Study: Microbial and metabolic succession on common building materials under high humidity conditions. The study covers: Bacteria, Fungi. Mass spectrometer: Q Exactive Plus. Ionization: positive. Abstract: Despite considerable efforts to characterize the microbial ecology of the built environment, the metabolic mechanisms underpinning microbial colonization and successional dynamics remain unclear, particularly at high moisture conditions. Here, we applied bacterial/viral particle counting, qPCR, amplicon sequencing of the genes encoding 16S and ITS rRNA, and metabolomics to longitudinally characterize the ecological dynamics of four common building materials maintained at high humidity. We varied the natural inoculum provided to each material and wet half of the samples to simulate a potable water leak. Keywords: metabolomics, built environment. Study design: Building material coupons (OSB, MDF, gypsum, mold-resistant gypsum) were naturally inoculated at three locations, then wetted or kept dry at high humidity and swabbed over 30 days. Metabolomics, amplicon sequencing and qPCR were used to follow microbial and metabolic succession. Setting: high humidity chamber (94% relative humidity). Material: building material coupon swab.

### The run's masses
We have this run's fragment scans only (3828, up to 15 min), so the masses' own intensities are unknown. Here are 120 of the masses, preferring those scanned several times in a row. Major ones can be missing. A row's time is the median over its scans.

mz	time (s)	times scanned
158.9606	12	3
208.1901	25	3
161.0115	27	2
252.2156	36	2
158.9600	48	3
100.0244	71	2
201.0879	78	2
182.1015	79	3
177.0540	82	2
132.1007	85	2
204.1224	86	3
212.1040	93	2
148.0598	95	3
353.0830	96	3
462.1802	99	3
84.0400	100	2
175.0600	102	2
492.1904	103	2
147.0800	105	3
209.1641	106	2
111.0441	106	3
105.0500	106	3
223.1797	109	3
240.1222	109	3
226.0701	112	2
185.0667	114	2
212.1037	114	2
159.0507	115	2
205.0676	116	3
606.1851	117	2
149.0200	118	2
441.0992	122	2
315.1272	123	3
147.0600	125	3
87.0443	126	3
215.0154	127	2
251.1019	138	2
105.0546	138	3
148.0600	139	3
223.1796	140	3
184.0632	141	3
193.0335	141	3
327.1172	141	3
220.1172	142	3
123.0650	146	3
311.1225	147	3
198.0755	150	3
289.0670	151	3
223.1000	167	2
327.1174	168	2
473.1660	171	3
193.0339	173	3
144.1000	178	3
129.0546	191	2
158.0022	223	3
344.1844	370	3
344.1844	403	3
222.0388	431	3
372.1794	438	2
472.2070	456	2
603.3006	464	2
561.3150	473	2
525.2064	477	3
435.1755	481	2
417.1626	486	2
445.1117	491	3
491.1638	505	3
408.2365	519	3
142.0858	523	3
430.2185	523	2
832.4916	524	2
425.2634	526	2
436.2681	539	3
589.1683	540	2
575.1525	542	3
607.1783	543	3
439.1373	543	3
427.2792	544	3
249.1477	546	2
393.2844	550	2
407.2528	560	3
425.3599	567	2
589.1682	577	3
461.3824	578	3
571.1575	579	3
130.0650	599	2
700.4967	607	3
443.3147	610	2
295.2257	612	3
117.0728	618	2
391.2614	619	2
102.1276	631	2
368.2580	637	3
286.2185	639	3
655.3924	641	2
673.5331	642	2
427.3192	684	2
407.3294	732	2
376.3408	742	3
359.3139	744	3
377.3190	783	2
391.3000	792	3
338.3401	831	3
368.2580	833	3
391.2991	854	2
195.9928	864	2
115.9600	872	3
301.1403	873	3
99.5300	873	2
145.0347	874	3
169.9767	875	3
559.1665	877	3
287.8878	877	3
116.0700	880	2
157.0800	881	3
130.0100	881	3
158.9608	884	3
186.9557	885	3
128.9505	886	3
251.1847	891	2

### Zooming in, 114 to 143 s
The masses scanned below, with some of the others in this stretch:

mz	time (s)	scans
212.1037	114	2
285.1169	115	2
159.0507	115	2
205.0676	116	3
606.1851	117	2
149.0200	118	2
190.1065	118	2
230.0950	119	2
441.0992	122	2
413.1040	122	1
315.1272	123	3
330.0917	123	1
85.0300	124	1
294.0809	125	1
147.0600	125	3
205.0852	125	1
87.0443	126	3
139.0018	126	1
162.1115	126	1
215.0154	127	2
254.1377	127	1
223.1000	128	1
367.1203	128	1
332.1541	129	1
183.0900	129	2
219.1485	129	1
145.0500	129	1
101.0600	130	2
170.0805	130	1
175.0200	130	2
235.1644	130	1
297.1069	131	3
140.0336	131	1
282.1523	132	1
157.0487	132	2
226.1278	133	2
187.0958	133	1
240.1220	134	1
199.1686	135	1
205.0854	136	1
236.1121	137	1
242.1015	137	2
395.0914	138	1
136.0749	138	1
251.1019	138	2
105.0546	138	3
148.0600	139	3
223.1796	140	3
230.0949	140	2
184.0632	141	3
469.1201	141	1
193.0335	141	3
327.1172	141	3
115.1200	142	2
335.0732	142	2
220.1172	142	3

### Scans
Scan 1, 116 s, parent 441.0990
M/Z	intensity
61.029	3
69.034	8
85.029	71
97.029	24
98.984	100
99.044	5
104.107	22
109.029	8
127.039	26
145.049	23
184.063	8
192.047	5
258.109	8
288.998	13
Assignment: Ion C12H26O15P+, likely [M+H]+ of C12H25O15P; structure open.
Assigned peaks: 69.034 C4H5O+; 85.029 C4H5O2+; 97.029 C5H5O2+; 98.984 H4O4P+; 99.044 C5H7O2+; 109.029 C6H5O2+; 127.039 C6H7O3+; 145.049 C6H9O4+

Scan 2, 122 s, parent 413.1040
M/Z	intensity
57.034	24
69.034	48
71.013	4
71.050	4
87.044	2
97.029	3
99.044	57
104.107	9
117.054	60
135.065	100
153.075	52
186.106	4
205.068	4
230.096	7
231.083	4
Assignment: Ion C16H22NaO11+, likely [M+Na]+ of C16H22O11; structure open. Another ion of the same compound would help confirm this.
Assigned peaks: 57.034 C3H5O+; 69.034 C4H5O+; 99.044 C5H7O2+; 117.054 C5H9O3+; 135.065 C5H11O4+; 153.075 C5H13O5+

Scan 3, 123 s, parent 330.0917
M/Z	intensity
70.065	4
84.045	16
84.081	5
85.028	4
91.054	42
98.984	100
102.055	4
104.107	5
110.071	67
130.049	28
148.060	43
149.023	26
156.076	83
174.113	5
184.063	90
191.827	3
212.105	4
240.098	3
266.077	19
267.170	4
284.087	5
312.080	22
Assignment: Mass differences fit CH2O2 + H2O to 266.077. By mass alone: 156.076 C6H10N3O2+, 130.049 C5H8NO3+, 104.107 C5H14NO+, 91.054 C7H7+, 84.045 C4H6NO+. Possible markers: 91.054 (benzyl or tropylium), 84.045 (glutamate or glutamine fragment). No formula scored well. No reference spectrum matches.

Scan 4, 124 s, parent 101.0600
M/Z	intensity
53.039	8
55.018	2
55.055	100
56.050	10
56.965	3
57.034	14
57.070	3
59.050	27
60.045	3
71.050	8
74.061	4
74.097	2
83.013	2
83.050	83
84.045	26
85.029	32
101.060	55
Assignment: Ion C5H9O2+, likely [M+H]+ of C5H8O2; structure open.
Chance of each structure for C5H8O2 [M+H]+: 35% Acetylacetone, CC(=O)CC(C)=O; 10% 4-Oxopentanal, CC(=O)CCC=O; 9% Glutaraldehyde, O=CCCCC=O; 46% none of these
Assigned peaks: 53.039 C4H5+ (loss of CH4O2); 55.055 C4H7+ (loss of CH2O2); 57.034 C3H5O+ (loss of C2H4O); 59.050 C3H7O+ (loss of C2H2O); 71.050 C4H7O+ (loss of CH2O); 83.050 C5H7O+ (loss of H2O); 85.029 C4H5O2+ (loss of CH4); 101.060 precursor

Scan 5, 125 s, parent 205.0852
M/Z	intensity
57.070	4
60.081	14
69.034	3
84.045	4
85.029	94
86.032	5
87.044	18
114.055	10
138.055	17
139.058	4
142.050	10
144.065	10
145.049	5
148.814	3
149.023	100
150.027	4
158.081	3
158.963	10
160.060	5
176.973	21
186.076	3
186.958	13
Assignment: Composition C12H13O3+; not identified further.
Chance of each structure for C12H14O4 [M+H-H2O]+: 27% Monobutyl phthalate, CCCCOC(=O)c1ccccc1C(=O)O; 6% Diethyl phthalate, CCOC(=O)c1ccccc1C(=O)OCC; 67% none of these
Assigned peaks: 57.070 C4H9+; 85.029 C4H5O2+; 87.044 C4H7O2+; 149.023 C8H5O3+ (loss of C4H8)

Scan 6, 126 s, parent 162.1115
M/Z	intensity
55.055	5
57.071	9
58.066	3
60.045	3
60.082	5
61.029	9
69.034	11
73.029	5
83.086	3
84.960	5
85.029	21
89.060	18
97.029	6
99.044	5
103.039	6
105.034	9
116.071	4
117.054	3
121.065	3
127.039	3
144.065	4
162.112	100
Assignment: Composition C7H16NO3+; not identified further.
Assigned peaks: 55.055 C4H7+; 57.071 C4H9+; 58.066 C3H8N+; 60.045 C2H6NO+; 60.082 C3H10N+; 61.029 C2H5O2+; 69.034 C4H5O+; 73.029 C3H5O2+ (loss of C4H11NO); 83.086 C6H11+ (loss of CH5NO3); 85.029 C4H5O2+; 89.060 C4H9O2+ (loss of C3H7NO); 99.044 C5H7O2+; 103.039 C4H7O3+ (loss of C3H9N); 116.071 C5H10NO2+ (loss of C2H6O); 117.054 C5H9O3+ (loss of C2H7N); 162.112 precursor

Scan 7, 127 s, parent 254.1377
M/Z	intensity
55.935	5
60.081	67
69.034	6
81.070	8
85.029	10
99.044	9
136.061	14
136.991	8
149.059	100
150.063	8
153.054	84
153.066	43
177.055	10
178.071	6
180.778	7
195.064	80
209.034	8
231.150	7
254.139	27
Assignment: Composition C13H20NO4+; not identified further. Likely class: Carboxylic acids and derivatives.
Assigned peaks: 60.081 C3H10N+; 69.034 C4H5O+; 81.070 C6H9+; 85.029 C4H5O2+; 99.044 C5H7O2+; 149.059 C9H9O2+; 153.054 C8H9O3+; 177.055 C10H9O3+; 195.064 C10H11O4+ (loss of C3H9N); 254.139 precursor

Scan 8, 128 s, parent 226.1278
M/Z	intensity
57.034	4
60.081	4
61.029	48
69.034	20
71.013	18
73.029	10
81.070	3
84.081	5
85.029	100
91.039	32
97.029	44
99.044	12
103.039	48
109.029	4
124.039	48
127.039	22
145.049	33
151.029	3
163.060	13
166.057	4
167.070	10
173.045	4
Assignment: Composition C8H20NO6+; not identified further. Likely class: Organooxygen compounds.
Assigned peaks: 57.034 C3H5O+; 61.029 C2H5O2+; 69.034 C4H5O+; 71.013 C3H3O2+; 73.029 C3H5O2+; 85.029 C4H5O2+; 91.039 C3H7O3+; 97.029 C5H5O2+; 99.044 C5H7O2+; 103.039 C4H7O3+; 127.039 C6H7O3+; 145.049 C6H9O4+; 163.060 C6H11O5+

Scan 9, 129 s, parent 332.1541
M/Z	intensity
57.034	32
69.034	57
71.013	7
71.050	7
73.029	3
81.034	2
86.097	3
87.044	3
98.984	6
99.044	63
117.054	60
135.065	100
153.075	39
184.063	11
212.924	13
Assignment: Ion C11H26NO10+, likely [M+NH4]+ of C11H22O10; structure open.
Assigned peaks: 57.034 C3H5O+; 69.034 C4H5O+; 71.013 C3H3O2+; 71.050 C4H7O+; 99.044 C5H7O2+; 117.054 C5H9O3+; 135.065 C5H11O4+; 153.075 C5H13O5+

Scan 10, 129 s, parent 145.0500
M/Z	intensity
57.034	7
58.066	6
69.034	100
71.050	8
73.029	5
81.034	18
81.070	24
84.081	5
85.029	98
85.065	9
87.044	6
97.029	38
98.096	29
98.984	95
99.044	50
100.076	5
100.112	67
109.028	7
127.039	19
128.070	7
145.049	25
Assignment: Composition C6H9O4+; not identified further.
Assigned peaks: 57.034 C3H5O+ (loss of C3H4O3); 69.034 C4H5O+ (loss of C2H4O3); 71.050 C4H7O+ (loss of C2H2O3); 73.029 C3H5O2+ (loss of C3H4O2); 81.034 C5H5O+ (loss of CH2O2 + H2O); 85.029 C4H5O2+ (loss of C2H4O2); 87.044 C4H7O2+ (loss of C2H2O2); 97.029 C5H5O2+ (loss of CH4O2); 99.044 C5H7O2+ (loss of CH2O2); 109.028 C6H5O2+ (loss of 2 H2O); 127.039 C6H7O3+ (loss of H2O); 145.049 precursor

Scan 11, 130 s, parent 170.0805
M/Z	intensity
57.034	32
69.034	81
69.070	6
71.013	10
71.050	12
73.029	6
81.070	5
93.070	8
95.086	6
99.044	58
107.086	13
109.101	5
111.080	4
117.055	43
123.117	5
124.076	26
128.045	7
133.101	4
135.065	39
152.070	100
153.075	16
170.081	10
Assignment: Ion C8H12NO3+, likely [M+H]+ of C8H11NO3; structure open.
Assigned peaks: 57.034 C3H5O+; 69.034 C4H5O+; 69.070 C5H9+; 71.013 C3H3O2+ (loss of C5H9NO); 71.050 C4H7O+ (loss of C4H5NO2); 73.029 C3H5O2+ (loss of C5H7NO); 81.070 C6H9+ (loss of C2H3NO3); 93.070 C7H9+ (loss of CH3NO3); 95.086 C7H11+ (loss of CHNO3); 99.044 C5H7O2+ (loss of C3H5NO); 111.080 C7H11O+ (loss of CHNO2); 117.055 C5H9O3+ (loss of C3H3N); 124.076 C7H10NO+ (loss of CH2O2); 152.070 C8H10NO2+ (loss of H2O); 170.081 precursor

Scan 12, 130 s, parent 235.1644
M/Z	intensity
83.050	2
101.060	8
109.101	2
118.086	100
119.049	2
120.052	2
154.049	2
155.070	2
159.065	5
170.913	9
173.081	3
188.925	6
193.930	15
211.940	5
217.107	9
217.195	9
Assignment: Composition C10H23N2O4+; not identified further.
Assigned peaks: 101.060 C5H9O2+; 118.086 C5H12NO2+

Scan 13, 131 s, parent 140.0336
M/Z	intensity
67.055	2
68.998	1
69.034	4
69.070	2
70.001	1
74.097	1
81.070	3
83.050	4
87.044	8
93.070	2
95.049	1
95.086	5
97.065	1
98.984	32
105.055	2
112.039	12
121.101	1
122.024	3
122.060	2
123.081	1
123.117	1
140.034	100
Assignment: Best ion formula, uncertain: C6H6NO3+. The call may need more than this one scan.

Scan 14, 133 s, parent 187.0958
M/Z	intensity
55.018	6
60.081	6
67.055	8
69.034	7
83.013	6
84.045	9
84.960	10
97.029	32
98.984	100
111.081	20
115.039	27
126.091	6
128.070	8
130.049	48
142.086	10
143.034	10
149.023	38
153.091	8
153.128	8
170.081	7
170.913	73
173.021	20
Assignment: Best ion formula, uncertain: C9H15O4+. Much of the strong signal is not assigned to this ion.

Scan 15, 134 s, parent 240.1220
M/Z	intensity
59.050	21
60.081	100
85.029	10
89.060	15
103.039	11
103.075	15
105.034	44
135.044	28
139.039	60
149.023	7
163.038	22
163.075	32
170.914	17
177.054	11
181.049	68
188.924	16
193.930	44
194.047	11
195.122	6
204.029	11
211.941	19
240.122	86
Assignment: Composition C12H18NO4+; not identified further. Likely class: Carboxylic acids and derivatives.
Chance of each structure for C12H17NO4 [M]+: 40% 3-(3,4-dihydroxyphenyl)-2-(trimethylazaniumyl)propanoate, C[N+](C)(C)C(Cc1ccc(O)c(O)c1)C(=O)[O-]; 60% none of these
Assigned peaks: 59.050 C3H7O+; 60.081 C3H10N+; 85.029 C4H5O2+; 89.060 C4H9O2+; 103.039 C4H7O3+; 103.075 C5H11O2+; 105.034 C7H5O+; 135.044 C8H7O2+; 139.039 C7H7O3+; 163.038 C9H7O3+; 163.075 C10H11O2+ (loss of C2H7NO2); 177.054 C10H9O3+; 181.049 C9H9O4+ (loss of C3H9N); 240.122 precursor

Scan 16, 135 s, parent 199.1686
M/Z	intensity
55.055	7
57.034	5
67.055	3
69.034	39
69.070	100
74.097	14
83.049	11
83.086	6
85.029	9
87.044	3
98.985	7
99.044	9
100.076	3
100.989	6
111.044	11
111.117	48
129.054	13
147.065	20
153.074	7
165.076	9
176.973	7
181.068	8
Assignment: Composition C12H23O2+; not identified further.
Assigned peaks: 55.055 C4H7+; 57.034 C3H5O+; 69.034 C4H5O+; 69.070 C5H9+; 83.049 C5H7O+; 83.086 C6H11+; 85.029 C4H5O2+; 99.044 C5H7O2+; 111.117 C8H15+ (loss of C4H8O2)

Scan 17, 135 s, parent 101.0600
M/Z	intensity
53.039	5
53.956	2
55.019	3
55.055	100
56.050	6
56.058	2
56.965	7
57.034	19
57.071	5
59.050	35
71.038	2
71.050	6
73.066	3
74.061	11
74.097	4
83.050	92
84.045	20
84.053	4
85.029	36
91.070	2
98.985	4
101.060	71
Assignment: Composition C5H9O2+; not identified further.
Assigned peaks: 53.039 C4H5+ (loss of CH4O2); 55.055 C4H7+ (loss of CH2O2); 57.034 C3H5O+ (loss of C2H4O); 57.071 C4H9+ (loss of CO2); 59.050 C3H7O+ (loss of C2H2O); 71.050 C4H7O+ (loss of CH2O); 83.050 C5H7O+ (loss of H2O); 85.029 C4H5O2+ (loss of CH4); 101.060 precursor

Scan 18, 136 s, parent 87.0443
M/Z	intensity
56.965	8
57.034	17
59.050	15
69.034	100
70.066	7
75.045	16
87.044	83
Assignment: Ion C4H7O2+, likely [M+H]+ of C4H6O2; structure open.
Assigned peaks: 57.034 C3H5O+ (loss of CH2O); 59.050 C3H7O+ (loss of CO); 69.034 C4H5O+ (loss of H2O); 87.044 precursor

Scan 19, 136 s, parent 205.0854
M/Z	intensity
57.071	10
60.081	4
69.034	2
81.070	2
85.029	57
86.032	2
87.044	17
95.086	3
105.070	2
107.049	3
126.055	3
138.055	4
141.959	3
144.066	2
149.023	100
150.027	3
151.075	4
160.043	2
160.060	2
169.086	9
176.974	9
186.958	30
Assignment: Composition C12H13O3+; not identified further.
Chance of each structure for C12H14O4 [M+H-H2O]+: 27% Monobutyl phthalate, CCCCOC(=O)c1ccccc1C(=O)O; 6% Diethyl phthalate, CCOC(=O)c1ccccc1C(=O)OCC; 67% none of these
Assigned peaks: 57.071 C4H9+; 85.029 C4H5O2+; 87.044 C4H7O2+; 149.023 C8H5O3+ (loss of C4H8)

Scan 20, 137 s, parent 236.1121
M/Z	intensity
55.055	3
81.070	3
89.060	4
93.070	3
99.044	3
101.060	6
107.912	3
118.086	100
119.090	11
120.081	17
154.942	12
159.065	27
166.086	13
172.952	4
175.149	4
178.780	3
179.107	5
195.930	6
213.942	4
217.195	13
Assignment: Composition C9H18NO6+; not identified further.
Assigned peaks: 101.060 C5H9O2+; 159.065 C7H11O4+ (loss of C2H7NO2)

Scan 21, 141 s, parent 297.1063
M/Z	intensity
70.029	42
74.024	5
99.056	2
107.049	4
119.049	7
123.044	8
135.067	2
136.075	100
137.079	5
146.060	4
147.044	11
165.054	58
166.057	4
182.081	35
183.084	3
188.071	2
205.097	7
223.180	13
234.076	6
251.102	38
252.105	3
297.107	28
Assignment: Composition C13H17N2O6+; not identified further.
Assigned peaks: 70.029 C3H4NO+; 74.024 C2H4NO2+; 119.049 C8H7O+; 123.044 C7H7O2+; 136.075 C8H10NO+; 146.060 C9H8NO+; 147.044 C9H7O2+; 165.054 C9H9O3+; 182.081 C9H12NO3+; 205.097 C11H13N2O2+ (loss of C2H4O4); 234.076 C12H12NO4+ (loss of CH5NO2); 251.102 C12H15N2O4+ (loss of CH2O2); 297.107 precursor

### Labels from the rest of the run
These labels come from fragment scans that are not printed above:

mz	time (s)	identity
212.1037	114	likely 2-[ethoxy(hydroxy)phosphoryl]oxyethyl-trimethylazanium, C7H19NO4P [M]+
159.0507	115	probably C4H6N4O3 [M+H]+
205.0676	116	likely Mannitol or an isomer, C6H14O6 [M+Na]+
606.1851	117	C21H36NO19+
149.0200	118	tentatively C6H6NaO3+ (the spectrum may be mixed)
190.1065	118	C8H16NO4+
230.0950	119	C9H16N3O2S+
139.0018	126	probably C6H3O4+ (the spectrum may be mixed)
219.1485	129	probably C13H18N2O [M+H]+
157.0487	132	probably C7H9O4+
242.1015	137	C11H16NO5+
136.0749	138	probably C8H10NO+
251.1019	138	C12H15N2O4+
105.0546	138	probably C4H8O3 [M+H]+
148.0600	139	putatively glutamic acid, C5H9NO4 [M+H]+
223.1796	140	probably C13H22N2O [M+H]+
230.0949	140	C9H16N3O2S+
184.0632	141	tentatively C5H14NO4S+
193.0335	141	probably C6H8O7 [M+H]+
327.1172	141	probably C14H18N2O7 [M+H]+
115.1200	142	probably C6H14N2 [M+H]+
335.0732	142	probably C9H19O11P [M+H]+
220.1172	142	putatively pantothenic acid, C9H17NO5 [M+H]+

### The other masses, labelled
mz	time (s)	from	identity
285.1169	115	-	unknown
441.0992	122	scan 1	probably C12H25O15P [M+H]+
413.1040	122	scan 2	probably C16H22O11 [M+Na]+
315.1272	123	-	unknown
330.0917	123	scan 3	unknown
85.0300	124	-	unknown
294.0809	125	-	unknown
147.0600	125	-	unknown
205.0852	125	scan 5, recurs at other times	C12H13O3+ (perhaps background, or a peak's tail)
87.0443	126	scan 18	probably C4H6O2 [M+H]+
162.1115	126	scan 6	C7H16NO3+
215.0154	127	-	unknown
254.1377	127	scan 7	C13H20NO4+
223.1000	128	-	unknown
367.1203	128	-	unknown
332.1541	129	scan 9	probably C11H22O10 [M+NH4]+
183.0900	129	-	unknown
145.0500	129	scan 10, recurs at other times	C6H9O4+ (perhaps background, or a peak's tail)
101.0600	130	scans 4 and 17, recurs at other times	probably C5H8O2 [M+H]+ (perhaps background, or a peak's tail)
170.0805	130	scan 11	probably C8H11NO3 [M+H]+
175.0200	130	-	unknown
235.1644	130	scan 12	C10H23N2O4+
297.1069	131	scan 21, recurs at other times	C13H17N2O6+ (perhaps background, or a peak's tail)
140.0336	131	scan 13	tentatively C6H6NO3+
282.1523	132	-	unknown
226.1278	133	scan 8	C8H20NO6+
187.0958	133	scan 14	tentatively C9H15O4+ (the spectrum may be mixed)
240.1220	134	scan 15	C12H18NO4+
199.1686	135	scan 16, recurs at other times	C12H23O2+ (perhaps background, or a peak's tail)
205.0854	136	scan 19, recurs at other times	C12H13O3+ (perhaps background, or a peak's tail)
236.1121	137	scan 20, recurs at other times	C9H18NO6+ (perhaps background, or a peak's tail)
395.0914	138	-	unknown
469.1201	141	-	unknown